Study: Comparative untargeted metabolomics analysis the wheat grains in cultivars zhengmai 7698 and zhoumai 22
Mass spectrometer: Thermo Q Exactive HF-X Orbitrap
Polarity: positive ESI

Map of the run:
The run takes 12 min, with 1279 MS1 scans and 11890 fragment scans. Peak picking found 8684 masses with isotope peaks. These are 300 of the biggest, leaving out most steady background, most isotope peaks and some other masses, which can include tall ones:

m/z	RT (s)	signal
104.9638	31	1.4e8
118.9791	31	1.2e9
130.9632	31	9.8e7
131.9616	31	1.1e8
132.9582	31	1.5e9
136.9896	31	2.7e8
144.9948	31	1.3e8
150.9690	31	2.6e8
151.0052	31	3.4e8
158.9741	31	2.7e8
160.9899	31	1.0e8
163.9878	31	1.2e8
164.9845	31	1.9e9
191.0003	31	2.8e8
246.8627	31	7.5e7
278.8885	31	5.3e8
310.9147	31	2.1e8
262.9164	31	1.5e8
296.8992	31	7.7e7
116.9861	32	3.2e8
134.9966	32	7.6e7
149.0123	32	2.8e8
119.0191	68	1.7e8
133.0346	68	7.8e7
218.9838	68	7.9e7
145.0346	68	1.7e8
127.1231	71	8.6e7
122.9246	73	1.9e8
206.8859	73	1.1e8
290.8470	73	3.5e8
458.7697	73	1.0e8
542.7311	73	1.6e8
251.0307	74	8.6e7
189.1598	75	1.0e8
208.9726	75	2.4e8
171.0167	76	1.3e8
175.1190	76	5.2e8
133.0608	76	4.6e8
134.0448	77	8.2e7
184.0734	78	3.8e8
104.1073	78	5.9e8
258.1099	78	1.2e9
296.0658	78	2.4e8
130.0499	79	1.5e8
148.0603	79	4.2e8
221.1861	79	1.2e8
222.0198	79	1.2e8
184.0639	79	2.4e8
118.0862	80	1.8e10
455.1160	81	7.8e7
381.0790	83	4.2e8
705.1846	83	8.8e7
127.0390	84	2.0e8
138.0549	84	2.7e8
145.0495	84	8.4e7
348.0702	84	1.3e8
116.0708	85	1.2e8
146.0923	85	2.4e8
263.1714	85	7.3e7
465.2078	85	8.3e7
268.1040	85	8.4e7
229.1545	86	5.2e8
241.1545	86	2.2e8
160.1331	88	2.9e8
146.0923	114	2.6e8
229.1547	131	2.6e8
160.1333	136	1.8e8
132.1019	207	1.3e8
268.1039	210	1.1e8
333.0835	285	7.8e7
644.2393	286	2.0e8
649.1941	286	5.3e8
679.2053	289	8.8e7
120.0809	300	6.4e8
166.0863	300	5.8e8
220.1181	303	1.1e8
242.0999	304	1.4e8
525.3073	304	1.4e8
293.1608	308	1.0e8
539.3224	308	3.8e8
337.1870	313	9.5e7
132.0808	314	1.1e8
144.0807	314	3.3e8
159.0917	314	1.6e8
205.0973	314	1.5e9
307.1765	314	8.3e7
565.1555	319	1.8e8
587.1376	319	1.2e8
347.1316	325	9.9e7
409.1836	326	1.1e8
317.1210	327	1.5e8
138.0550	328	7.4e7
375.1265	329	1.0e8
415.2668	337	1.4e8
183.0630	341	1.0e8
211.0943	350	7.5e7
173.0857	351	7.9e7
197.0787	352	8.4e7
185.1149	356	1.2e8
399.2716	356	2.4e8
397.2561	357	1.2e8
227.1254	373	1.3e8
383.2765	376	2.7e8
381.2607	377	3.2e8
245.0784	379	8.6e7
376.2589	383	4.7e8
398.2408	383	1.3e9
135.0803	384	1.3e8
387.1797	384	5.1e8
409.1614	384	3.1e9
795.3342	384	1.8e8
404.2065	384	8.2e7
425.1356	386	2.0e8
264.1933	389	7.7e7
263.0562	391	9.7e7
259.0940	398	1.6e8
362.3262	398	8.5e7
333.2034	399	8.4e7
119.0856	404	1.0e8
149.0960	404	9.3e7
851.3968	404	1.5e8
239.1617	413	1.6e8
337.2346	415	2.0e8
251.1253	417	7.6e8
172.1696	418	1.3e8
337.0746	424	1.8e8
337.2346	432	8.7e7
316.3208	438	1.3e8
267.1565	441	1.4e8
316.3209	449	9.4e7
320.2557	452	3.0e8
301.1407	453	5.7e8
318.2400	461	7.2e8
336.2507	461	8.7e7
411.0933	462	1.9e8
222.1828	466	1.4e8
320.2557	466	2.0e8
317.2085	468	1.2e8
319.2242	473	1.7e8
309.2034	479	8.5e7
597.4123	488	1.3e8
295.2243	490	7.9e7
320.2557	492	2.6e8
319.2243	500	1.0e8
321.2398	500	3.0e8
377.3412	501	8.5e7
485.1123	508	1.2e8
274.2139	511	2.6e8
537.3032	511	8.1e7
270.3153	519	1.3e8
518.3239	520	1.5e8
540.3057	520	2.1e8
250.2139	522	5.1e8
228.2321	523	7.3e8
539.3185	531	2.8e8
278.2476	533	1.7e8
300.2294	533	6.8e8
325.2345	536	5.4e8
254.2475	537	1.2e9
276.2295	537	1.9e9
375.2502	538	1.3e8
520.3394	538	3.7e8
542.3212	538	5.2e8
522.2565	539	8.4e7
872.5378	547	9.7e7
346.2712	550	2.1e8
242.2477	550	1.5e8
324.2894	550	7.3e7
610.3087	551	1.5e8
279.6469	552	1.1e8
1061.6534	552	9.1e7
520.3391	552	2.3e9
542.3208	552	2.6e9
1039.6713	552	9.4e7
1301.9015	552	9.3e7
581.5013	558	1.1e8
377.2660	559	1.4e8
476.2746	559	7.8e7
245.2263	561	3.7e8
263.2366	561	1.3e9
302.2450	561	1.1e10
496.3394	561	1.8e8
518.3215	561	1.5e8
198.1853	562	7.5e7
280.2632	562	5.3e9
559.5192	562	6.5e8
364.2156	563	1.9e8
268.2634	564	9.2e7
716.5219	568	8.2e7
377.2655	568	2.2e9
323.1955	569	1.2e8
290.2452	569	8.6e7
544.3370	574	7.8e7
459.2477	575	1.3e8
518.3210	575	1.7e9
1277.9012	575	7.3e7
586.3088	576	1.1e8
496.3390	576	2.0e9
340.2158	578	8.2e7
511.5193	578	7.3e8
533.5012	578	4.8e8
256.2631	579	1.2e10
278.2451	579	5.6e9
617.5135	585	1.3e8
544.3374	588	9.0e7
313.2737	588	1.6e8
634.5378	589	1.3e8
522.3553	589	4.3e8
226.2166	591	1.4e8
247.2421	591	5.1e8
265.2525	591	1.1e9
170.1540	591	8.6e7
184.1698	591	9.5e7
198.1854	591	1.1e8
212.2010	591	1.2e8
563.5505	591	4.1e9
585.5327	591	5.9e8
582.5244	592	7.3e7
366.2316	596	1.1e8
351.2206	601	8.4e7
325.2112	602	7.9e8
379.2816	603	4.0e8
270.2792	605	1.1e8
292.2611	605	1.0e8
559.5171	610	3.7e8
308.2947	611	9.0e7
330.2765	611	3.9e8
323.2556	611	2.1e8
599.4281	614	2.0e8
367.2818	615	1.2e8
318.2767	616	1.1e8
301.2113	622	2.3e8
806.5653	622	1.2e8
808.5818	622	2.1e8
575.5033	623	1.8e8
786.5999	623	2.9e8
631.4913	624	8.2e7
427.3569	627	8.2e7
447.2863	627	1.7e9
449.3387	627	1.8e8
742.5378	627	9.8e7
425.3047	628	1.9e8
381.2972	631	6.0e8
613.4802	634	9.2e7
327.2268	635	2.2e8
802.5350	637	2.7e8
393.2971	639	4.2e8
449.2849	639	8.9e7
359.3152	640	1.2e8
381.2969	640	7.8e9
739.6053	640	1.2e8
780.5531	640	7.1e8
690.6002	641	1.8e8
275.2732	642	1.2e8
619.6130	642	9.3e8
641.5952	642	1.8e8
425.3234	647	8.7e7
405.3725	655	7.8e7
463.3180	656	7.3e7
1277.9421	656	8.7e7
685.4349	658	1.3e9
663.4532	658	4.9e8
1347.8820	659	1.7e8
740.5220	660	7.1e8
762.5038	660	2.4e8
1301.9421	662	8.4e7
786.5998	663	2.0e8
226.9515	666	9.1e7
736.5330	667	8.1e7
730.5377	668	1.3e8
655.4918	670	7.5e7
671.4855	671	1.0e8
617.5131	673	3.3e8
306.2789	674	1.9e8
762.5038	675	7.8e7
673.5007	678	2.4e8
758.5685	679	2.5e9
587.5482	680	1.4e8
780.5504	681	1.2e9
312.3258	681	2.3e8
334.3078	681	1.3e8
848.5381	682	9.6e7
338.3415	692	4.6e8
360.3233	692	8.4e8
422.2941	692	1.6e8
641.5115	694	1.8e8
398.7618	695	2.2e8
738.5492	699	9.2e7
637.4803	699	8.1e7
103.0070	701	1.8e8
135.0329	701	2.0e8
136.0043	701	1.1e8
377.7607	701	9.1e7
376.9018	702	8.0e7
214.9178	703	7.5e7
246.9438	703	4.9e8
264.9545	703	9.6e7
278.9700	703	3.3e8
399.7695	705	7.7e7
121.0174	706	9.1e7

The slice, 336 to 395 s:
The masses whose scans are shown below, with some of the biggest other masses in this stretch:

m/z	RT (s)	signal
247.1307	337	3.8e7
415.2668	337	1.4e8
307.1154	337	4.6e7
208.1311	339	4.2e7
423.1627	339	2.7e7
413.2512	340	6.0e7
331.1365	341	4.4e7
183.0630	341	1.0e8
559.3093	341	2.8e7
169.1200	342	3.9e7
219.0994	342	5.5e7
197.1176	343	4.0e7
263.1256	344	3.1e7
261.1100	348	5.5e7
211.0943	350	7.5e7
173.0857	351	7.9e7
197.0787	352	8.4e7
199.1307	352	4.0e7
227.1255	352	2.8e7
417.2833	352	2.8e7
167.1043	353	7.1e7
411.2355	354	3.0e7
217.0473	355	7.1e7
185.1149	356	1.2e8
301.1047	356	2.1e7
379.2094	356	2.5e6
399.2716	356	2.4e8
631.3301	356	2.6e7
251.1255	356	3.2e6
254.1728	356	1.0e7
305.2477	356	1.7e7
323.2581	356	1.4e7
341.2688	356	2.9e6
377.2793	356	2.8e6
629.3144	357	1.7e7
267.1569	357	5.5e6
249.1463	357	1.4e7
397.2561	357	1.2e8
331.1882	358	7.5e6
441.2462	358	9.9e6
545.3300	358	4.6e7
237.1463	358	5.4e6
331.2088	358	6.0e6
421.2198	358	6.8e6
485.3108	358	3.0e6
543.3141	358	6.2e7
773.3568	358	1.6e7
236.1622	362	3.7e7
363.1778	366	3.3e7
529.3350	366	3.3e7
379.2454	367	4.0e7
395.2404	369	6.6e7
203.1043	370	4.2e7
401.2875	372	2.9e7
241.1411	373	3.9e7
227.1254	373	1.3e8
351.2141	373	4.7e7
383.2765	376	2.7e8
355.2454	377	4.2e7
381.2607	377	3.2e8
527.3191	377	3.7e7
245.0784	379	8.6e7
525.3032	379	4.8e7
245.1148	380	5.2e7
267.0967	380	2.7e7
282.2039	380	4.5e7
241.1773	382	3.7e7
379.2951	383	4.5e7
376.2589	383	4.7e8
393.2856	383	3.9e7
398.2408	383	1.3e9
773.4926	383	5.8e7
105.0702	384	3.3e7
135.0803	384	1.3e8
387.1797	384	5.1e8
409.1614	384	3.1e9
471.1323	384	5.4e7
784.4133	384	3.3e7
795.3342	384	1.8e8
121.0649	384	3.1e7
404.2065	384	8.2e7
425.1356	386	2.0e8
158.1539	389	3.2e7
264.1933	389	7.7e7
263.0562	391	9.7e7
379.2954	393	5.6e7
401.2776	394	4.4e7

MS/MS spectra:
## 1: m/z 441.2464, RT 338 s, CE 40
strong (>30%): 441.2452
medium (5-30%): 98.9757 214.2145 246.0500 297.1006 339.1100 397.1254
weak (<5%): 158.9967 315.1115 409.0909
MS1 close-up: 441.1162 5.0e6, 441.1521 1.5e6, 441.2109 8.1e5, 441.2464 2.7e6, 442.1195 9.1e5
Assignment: No formula scored well. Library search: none. The spectrum may be mixed.

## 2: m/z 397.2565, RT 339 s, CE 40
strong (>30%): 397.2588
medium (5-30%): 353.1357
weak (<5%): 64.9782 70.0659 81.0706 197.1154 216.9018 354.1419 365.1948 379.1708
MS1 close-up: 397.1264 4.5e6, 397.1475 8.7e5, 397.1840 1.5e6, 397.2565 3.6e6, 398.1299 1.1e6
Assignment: Tentative composition C20H38NaO6+. A better scan would help confirm this. The spectrum may be mixed.

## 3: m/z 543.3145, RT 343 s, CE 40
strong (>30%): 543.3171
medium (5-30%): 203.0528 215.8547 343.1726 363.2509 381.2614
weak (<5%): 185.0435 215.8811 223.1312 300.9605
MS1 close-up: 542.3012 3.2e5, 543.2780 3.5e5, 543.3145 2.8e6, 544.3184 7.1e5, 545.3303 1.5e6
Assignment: Ion C26H48NaO10+, likely [M+Na]+ of C26H48O10; structure open.
Annotated peaks: m/z 185.0435 C6H10NaO5+ | m/z 203.0528 C6H12NaO6+ | m/z 223.1312 C11H20NaO3+ | m/z 343.1726 C15H28NaO7+ | m/z 363.2509 C20H36NaO4+ | m/z 381.2614 C20H38NaO5+ | m/z 543.3171 C26H48NaO10+ (precursor)

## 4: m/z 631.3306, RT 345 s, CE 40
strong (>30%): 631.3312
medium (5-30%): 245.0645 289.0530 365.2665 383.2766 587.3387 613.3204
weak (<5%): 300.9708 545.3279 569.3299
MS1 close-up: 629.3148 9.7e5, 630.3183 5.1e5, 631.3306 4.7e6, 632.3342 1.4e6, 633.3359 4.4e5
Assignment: Ion C29H52NaO13+, likely [M+Na]+ of C29H52O13; structure open.
Annotated peaks: m/z 245.0645 C8H14NaO7+ | m/z 289.0530 C9H14NaO9+ | m/z 365.2665 C20H38NaO4+ | m/z 383.2766 C20H40NaO5+ | m/z 569.3299 C28H50NaO10+ loss of CH2O3 | m/z 613.3204 C29H50NaO12+ loss of H2O | m/z 631.3312 C29H52NaO13+ (precursor)

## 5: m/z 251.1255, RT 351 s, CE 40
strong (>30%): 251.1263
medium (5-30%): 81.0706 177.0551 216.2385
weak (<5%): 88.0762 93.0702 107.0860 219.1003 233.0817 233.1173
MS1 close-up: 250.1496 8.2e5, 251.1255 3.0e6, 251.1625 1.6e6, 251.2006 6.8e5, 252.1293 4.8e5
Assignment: Tentative composition C12H20NaO4+. Another ion of the same compound would help confirm this. The spectrum may be mixed.
Annotated peaks: m/z 81.0706 C6H9+ | m/z 93.0702 C7H9+ | m/z 107.0860 C8H11+ | m/z 219.1003 C11H16NaO3+ loss of CH4O | m/z 251.1263 C12H20NaO4+ (precursor)

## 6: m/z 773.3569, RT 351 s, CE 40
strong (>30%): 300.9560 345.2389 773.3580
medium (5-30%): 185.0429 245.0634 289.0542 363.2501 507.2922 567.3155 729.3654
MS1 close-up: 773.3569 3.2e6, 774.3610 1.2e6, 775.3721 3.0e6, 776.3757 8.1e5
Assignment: Ion C35H58NaO17+, likely [M+Na]+ of C35H58O17; structure open.
Annotated peaks: m/z 185.0429 C6H10NaO5+ | m/z 245.0634 C8H14NaO7+ | m/z 289.0542 C9H14NaO9+ | m/z 363.2501 C20H36NaO4+ | m/z 507.2922 C26H44NaO8+ | m/z 729.3654 C34H58NaO15+ loss of CO2 | m/z 773.3580 C35H58NaO17+ (precursor)

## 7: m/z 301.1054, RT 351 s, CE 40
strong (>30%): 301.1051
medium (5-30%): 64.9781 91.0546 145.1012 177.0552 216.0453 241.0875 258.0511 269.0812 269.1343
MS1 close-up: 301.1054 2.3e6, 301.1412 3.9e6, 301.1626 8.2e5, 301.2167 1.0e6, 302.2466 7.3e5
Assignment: Tentative composition C15H18NaO5+. A better scan would help confirm this. The spectrum may be mixed.
Annotated peaks: m/z 91.0546 C7H7+ | m/z 145.1012 C11H13+ | m/z 177.0552 C10H9O3+ | m/z 241.0875 C15H13O3+ | m/z 258.0511 C12H11NaO5+• | m/z 301.1051 C15H18NaO5+ (precursor)

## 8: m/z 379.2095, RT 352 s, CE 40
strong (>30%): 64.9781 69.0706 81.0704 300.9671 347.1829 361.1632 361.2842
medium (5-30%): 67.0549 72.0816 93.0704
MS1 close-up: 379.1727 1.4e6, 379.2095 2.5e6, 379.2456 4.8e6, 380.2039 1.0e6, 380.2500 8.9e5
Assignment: Fragments with one fitting formula: 93.0704 C7H9+, 81.0704 C6H9+, 72.0816 C4H10N+, 69.0706 C5H9+, 67.0549 C5H7+. No formula scored well. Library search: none. The spectrum may be mixed.

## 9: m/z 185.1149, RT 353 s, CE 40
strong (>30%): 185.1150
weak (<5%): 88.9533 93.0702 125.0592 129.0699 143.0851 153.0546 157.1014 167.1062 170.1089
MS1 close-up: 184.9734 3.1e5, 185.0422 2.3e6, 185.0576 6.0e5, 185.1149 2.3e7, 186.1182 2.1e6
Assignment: No formula scored well. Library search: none.

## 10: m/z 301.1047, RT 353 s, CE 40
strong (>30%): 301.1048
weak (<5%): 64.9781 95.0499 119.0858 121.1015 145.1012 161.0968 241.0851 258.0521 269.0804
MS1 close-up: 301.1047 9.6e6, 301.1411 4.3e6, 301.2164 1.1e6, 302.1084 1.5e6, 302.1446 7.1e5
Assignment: Tentative composition C15H18NaO5+.
Annotated peaks: m/z 95.0499 C6H7O+ | m/z 119.0858 C9H11+ | m/z 121.1015 C9H13+ | m/z 145.1012 C11H13+ | m/z 161.0968 C11H13O+ | m/z 241.0851 C13H14NaO3+ loss of C2H4O2 | m/z 269.0804 C14H14NaO4+ loss of CH4O | m/z 301.1048 C15H18NaO5+ (precursor)

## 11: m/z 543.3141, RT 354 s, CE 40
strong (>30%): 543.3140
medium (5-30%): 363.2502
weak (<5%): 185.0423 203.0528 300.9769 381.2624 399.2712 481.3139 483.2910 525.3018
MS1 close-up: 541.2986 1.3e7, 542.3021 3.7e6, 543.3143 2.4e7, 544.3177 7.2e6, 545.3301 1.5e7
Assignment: Ion C26H48NaO10+, likely [M+Na]+ of C26H48O10; structure open.
Annotated peaks: m/z 185.0423 C6H10NaO5+ | m/z 203.0528 C6H12NaO6+ | m/z 363.2502 C20H36NaO4+ | m/z 381.2624 C20H38NaO5+ | m/z 399.2712 C20H40NaO6+ | m/z 481.3139 C25H46NaO7+ loss of CH2O3 | m/z 543.3140 C26H48NaO10+ (precursor)

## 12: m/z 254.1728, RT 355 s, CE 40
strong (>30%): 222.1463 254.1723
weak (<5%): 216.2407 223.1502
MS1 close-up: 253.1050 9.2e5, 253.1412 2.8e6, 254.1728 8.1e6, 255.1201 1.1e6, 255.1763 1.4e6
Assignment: The ion is C12H25NNaO3+. Another ion of the same compound would help confirm this.
Annotated peaks: m/z 222.1463 C11H21NNaO2+ loss of CH4O | m/z 254.1723 C12H25NNaO3+ (precursor)

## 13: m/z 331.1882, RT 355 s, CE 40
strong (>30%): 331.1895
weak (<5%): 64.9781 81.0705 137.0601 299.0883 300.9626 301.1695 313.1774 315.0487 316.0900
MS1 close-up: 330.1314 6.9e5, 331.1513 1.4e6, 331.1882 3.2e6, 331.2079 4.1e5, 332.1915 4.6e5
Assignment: Tentative composition C18H28NaO4+.

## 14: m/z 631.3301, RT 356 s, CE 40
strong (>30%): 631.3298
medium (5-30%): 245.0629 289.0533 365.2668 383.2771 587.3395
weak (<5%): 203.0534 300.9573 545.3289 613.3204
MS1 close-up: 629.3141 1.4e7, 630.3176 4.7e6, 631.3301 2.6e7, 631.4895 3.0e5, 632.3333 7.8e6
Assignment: Ion C29H52NaO13+, likely [M+Na]+ of C29H52O13; structure open.
Annotated peaks: m/z 203.0534 C6H12NaO6+ | m/z 245.0629 C8H14NaO7+ | m/z 289.0533 C9H14NaO9+ | m/z 365.2668 C20H38NaO4+ | m/z 383.2771 C20H40NaO5+ | m/z 545.3289 C26H50NaO10+ loss of C3H2O3 | m/z 587.3395 C28H52NaO11+ loss of CO2 | m/z 613.3204 C29H50NaO12+ loss of H2O | m/z 631.3298 C29H52NaO13+ (precursor)

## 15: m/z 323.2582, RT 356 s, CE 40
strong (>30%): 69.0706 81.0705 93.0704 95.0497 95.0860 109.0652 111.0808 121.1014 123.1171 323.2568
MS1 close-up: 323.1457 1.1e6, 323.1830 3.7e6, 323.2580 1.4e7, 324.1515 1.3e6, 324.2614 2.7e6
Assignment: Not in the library, but it fragments like FA 18:2 offset by +42.0106 = +C2H2O. So [M+H]+ of C20H34O3. The link is tentative.
Annotated peaks: m/z 69.0706 C5H9+ | m/z 81.0705 C6H9+ | m/z 93.0704 C7H9+ | m/z 95.0497 C6H7O+ | m/z 95.0860 C7H11+ | m/z 109.0652 C7H9O+ | m/z 111.0808 C7H11O+ | m/z 121.1014 C9H13+ | m/z 123.1171 C9H15+ | m/z 323.2568 C20H35O3+ (precursor)

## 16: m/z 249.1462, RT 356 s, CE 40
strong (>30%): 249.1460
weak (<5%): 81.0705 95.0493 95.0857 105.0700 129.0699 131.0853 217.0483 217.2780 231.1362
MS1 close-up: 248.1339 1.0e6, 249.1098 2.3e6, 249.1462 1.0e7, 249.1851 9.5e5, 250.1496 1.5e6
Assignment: Ion C13H22NaO3+, likely [M+Na]+ of C13H22O3; structure open. A better scan would help confirm this.
Annotated peaks: m/z 81.0705 C6H9+ | m/z 95.0493 C6H7O+ | m/z 95.0857 C7H11+ | m/z 105.0700 C8H9+ | m/z 129.0699 C10H9+ | m/z 131.0853 C10H11+ | m/z 231.1362 C13H20NaO2+ loss of H2O | m/z 249.1460 C13H22NaO3+ (precursor)

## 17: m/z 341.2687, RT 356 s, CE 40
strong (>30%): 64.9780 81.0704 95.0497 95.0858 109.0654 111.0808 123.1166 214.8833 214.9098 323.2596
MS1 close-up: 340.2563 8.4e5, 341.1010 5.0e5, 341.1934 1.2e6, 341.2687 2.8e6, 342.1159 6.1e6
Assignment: Ion C20H37O4+, likely [M+H]+ of C20H36O4; structure open.
Annotated peaks: m/z 81.0704 C6H9+ | m/z 95.0497 C6H7O+ | m/z 95.0858 C7H11+ | m/z 109.0654 C7H9O+ | m/z 111.0808 C7H11O+ | m/z 123.1166 C9H15+ | m/z 323.2596 C20H35O3+ loss of H2O

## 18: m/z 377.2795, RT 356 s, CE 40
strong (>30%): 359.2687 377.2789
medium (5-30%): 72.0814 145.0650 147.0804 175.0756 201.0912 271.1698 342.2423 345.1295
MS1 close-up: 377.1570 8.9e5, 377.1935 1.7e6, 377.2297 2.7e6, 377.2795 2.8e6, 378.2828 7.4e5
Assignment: Ion C22H37N2O3+, likely [M+H]+ of C22H36N2O3; structure open. The spectrum may be mixed.
Annotated peaks: m/z 72.0814 C4H10N+ | m/z 145.0650 C10H9O+ | m/z 147.0804 C10H11O+ | m/z 175.0756 C11H11O2+ | m/z 201.0912 C13H13O2+ | m/z 342.2423 C22H32NO2+ loss of H2O + NH3 | m/z 359.2687 C22H35N2O2+ loss of H2O | m/z 377.2789 C22H37N2O3+ (precursor)

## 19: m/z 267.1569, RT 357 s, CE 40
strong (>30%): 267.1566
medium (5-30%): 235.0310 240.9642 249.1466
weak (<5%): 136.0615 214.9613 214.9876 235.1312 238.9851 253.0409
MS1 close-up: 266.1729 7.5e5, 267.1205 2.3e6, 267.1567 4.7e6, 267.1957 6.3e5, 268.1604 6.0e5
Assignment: Tentative composition C13H24NaO4+. Another ion of the same compound would help confirm this.

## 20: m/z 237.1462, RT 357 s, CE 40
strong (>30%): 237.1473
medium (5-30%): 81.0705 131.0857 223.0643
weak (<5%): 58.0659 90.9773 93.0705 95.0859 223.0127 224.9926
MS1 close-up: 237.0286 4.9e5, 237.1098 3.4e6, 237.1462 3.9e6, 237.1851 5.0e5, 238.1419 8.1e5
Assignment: Ion C12H22NaO3+, likely [M+Na]+ of C12H22O3; structure open. The spectrum may be mixed.
Annotated peaks: m/z 81.0705 C6H9+ | m/z 93.0705 C7H9+ | m/z 95.0859 C7H11+ | m/z 131.0857 C10H11+ | m/z 237.1473 C12H22NaO3+ (precursor)

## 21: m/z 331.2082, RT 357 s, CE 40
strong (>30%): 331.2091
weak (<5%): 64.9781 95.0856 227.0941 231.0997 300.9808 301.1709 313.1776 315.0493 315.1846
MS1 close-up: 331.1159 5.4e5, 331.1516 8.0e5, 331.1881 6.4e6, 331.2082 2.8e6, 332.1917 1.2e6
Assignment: Fragments with one fitting formula: 95.0856 C7H11+. No formula scored well. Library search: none. The spectrum may be mixed.

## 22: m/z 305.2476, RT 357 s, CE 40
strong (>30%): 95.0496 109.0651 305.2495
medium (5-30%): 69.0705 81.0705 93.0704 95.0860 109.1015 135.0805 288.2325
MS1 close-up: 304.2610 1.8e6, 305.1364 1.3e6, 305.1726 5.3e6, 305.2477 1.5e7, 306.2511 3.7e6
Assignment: Comes out with scan 17, and together they fit one molecule, C20H36O4, as [M+H]+ there and [M+H-2H2O]+ here. So this ion is probably C20H33O2+.
Annotated peaks: m/z 69.0705 C5H9+ | m/z 81.0705 C6H9+ | m/z 93.0704 C7H9+ | m/z 95.0496 C6H7O+ | m/z 95.0860 C7H11+ | m/z 109.0651 C7H9O+ | m/z 109.1015 C8H13+ | m/z 135.0805 C9H11O+ | m/z 305.2495 C20H33O2+ (precursor)

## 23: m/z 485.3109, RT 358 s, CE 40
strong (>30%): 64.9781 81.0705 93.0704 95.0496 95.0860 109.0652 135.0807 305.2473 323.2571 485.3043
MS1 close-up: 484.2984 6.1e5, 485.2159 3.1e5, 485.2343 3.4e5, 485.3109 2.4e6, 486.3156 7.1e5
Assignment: Precursor loses C6H12O6 to 305.2473. Tentative formulas, best first: C26H45O8+ 0.71. Top candidate: [M+H]+ of C26H44O8. Assuming C26H45O8+: fragments: 305.2473 C20H33O2+, 135.0807 C9H11O+, 109.0652 C7H9O+, 95.0860 C7H11+, 95.0496 C6H7O+, 93.0704 C7H9+, 81.0705 C6H9+. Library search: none.

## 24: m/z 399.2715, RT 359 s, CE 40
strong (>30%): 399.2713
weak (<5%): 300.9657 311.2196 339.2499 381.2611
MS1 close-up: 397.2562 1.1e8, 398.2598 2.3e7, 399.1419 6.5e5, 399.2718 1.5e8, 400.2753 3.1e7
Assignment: Ion C20H40NaO6+, likely [M+Na]+ of C20H40O6; structure open.
Annotated peaks: m/z 311.2196 C16H32NaO4+ loss of C4H8O2 | m/z 339.2499 C18H36NaO4+ loss of C2H4O2 | m/z 381.2611 C20H38NaO5+ loss of H2O | m/z 399.2713 C20H40NaO6+ (precursor)

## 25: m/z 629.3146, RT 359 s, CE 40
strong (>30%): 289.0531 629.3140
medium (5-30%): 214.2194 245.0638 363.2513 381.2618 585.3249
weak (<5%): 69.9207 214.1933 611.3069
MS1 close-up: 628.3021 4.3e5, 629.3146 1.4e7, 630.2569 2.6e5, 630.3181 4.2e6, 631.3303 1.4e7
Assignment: Ion C29H50NaO13+, likely [M+Na]+ of C29H50O13; structure open.
Annotated peaks: m/z 245.0638 C8H14NaO7+ | m/z 289.0531 C9H14NaO9+ | m/z 363.2513 C20H36NaO4+ | m/z 381.2618 C20H38NaO5+ | m/z 585.3249 C28H50NaO11+ loss of CO2 | m/z 611.3069 C29H48NaO12+ loss of H2O | m/z 629.3140 C29H50NaO13+ (precursor)

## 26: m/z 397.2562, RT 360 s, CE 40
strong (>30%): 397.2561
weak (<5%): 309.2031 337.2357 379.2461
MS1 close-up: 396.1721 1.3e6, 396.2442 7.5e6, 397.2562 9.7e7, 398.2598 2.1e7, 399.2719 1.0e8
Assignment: Ion C20H38NaO6+, likely [M+Na]+ of C20H38O6; structure open.
Annotated peaks: m/z 309.2031 C16H30NaO4+ loss of C4H8O2 | m/z 337.2357 C18H34NaO4+ loss of C2H4O2 | m/z 379.2461 C20H36NaO5+ loss of H2O | m/z 397.2561 C20H38NaO6+ (precursor)

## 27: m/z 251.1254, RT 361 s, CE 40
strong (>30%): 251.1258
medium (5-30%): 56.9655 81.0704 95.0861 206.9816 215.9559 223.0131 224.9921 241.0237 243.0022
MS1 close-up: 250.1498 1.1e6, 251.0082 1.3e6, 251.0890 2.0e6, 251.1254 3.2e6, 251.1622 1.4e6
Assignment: Ion C12H20NaO4+, likely [M+Na]+ of C12H20O4; structure open. The spectrum may be mixed.

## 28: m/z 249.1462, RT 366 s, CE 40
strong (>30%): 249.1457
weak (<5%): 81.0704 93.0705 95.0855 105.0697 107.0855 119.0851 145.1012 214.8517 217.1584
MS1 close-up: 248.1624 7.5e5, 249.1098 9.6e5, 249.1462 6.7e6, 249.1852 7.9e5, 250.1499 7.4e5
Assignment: Fragments with one fitting formula: 107.0855 C8H11+, 95.0855 C7H11+, 93.0705 C7H9+, 81.0704 C6H9+. No formula scored well. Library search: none.

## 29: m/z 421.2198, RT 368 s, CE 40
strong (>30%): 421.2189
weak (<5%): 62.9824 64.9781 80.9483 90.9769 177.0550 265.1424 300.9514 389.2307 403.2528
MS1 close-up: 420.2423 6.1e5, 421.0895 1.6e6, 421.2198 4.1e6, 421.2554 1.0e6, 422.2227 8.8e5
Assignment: Tentative composition C21H34NaO7+. A better scan would help confirm this.

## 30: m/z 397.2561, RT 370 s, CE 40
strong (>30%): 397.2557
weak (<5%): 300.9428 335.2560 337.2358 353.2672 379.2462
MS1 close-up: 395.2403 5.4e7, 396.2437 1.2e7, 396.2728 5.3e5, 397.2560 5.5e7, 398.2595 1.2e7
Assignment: The ion is C20H38NaO6+.
Annotated peaks: m/z 335.2560 C19H36NaO3+ loss of CH2O3 | m/z 337.2358 C18H34NaO4+ loss of C2H4O2 | m/z 353.2672 C19H38NaO4+ loss of CO2 | m/z 379.2462 C20H36NaO5+ loss of H2O | m/z 397.2557 C20H38NaO6+ (precursor)

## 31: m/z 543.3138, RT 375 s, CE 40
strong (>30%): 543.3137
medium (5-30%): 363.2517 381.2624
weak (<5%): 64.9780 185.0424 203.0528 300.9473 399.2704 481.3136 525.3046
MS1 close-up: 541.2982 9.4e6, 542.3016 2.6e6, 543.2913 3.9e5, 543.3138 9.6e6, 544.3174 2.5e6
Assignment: Ion C26H48NaO10+, likely [M+Na]+ of C26H48O10; structure open.
Annotated peaks: m/z 185.0424 C6H10NaO5+ | m/z 203.0528 C6H12NaO6+ | m/z 363.2517 C20H36NaO4+ | m/z 381.2624 C20H38NaO5+ | m/z 481.3136 C25H46NaO7+ loss of CH2O3 | m/z 525.3046 C26H46NaO9+ loss of H2O | m/z 543.3137 C26H48NaO10+ (precursor)

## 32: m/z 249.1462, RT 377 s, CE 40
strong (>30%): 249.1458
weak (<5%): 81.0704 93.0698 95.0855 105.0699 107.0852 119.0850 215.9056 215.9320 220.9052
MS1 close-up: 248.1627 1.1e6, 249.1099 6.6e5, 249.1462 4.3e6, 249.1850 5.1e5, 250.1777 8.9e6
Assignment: Fragments with one fitting formula: 107.0852 C8H11+, 95.0855 C7H11+, 93.0698 C7H9+, 81.0704 C6H9+. No formula scored well. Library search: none.

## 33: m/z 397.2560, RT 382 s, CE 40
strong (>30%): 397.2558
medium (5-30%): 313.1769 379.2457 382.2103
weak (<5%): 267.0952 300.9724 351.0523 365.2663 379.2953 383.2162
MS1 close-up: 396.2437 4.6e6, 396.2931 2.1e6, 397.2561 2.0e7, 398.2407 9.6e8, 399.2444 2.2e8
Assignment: The ion is C20H38NaO6+. A better scan would help confirm this.
Annotated peaks: m/z 379.2457 C20H36NaO5+ loss of H2O | m/z 397.2558 C20H38NaO6+ (precursor)

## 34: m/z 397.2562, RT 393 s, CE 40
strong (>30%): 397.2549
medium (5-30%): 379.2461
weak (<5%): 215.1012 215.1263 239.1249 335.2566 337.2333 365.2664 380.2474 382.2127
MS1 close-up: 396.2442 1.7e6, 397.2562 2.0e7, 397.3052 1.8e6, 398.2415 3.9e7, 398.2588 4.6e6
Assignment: Ion C20H38NaO6+, likely [M+Na]+ of C20H38O6; structure open.
Annotated peaks: m/z 215.1263 C9H20NaO4+ | m/z 239.1249 C11H20NaO4+ | m/z 335.2566 C19H36NaO3+ loss of CH2O3 | m/z 379.2461 C20H36NaO5+ loss of H2O | m/z 397.2549 C20H38NaO6+ (precursor)

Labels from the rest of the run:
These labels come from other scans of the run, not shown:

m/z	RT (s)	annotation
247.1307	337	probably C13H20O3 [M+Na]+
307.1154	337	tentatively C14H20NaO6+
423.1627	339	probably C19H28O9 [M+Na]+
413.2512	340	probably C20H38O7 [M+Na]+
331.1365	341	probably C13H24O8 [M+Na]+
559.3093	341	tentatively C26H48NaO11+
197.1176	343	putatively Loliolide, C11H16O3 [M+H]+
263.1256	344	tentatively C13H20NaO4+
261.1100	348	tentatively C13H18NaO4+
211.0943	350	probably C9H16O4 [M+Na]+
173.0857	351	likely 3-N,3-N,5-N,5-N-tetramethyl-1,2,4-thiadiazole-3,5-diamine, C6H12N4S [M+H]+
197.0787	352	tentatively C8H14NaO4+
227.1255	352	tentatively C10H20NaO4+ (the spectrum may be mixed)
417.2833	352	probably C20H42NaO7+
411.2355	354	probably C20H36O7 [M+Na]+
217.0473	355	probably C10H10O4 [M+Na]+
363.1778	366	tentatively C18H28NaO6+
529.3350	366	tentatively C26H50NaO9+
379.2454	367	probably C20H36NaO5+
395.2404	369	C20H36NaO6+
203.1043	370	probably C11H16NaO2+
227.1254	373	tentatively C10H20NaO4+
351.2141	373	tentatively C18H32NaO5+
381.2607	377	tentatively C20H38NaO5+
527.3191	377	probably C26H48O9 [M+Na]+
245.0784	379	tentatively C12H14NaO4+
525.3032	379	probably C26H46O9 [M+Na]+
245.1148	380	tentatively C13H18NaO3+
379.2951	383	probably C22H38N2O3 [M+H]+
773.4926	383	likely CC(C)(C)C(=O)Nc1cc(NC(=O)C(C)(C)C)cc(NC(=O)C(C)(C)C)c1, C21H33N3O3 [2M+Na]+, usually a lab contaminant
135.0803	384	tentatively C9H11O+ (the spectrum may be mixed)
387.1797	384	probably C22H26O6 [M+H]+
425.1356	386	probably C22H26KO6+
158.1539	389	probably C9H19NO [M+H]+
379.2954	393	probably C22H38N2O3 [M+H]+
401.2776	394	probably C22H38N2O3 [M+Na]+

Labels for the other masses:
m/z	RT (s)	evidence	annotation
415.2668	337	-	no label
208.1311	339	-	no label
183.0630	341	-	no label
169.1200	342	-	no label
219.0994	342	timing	probably [M+Na]+ of the molecule that gives 197.1176 (putatively Loliolide)
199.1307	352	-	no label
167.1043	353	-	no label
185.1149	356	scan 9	no label
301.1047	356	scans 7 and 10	tentatively C15H18NaO5+ (the spectrum may be mixed)
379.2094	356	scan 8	no label
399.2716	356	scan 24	probably C20H40O6 [M+Na]+
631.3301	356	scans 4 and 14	probably C29H52O13 [M+Na]+
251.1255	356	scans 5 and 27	probably C12H20O4 [M+Na]+ (the spectrum may be mixed)
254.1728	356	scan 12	probably C12H25NNaO3+
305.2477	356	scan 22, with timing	probably [M+H-2H2O]+ of the molecule that gives 341.2688 (C20H36O4)
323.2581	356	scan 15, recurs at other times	probably C20H34O3 [M+H]+ (perhaps background, or a peak's tail)
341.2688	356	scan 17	probably C20H36O4 [M+H]+
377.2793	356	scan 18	probably C22H36N2O3 [M+H]+ (the spectrum may be mixed)
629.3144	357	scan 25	probably C29H50O13 [M+Na]+
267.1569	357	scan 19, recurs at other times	tentatively C13H24NaO4+ (perhaps background, or a peak's tail)
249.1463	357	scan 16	probably C13H22O3 [M+Na]+
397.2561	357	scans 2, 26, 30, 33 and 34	probably C20H38O6 [M+Na]+
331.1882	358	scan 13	tentatively C18H28NaO4+
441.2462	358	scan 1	no label
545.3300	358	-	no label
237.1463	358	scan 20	probably C12H22O3 [M+Na]+ (the spectrum may be mixed)
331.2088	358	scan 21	no label
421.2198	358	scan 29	tentatively C21H34NaO7+
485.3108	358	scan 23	no label
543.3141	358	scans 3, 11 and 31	probably C26H48O10 [M+Na]+
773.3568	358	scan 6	probably C35H58O17 [M+Na]+
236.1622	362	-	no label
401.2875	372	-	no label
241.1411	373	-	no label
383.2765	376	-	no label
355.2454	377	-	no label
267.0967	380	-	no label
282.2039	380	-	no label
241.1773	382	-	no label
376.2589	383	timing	probably [M+H]+ of the molecule that gives 773.4926 (C21H33N3O3), usually a lab contaminant
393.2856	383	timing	probably [M+NH4]+ of the molecule that gives 773.4926 (C21H33N3O3), usually a lab contaminant
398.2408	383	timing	probably [M+Na]+ of the molecule that gives 773.4926 (C21H33N3O3), usually a lab contaminant
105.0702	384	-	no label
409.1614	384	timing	probably [M+Na]+ of the molecule that gives 387.1797 (C22H26O6)
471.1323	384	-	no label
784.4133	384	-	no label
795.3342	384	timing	probably [2M+Na]+ of the molecule that gives 387.1797 (C22H26O6)
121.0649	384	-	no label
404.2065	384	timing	probably [M+NH4]+ of the molecule that gives 387.1797 (C22H26O6)
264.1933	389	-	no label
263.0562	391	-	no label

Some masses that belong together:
- At 343 s, 2 masses probably come from one molecule, putatively Loliolide (C11H16O3): 197.1176 [M+H]+ and 219.0994 [M+Na]+.
- At 356 s, 2 masses probably come from one molecule, C20H36O4: 341.2688 [M+H]+ and 305.2477 [M+H-2H2O]+.
- At 383 s, 4 masses probably come from one molecule, likely CC(C)(C)C(=O)Nc1cc(NC(=O)C(C)(C)C)cc(NC(=O)C(C)(C)C)c1 (C21H33N3O3), usually a lab contaminant: 773.4926 [2M+Na]+, 376.2589 [M+H]+, 398.2408 [M+Na]+ and 393.2856 [M+NH4]+.
- At 384 s, 4 masses probably come from one molecule, C22H26O6: 387.1797 [M+H]+, 409.1614 [M+Na]+, 404.2065 [M+NH4]+ and 795.3342 [2M+Na]+.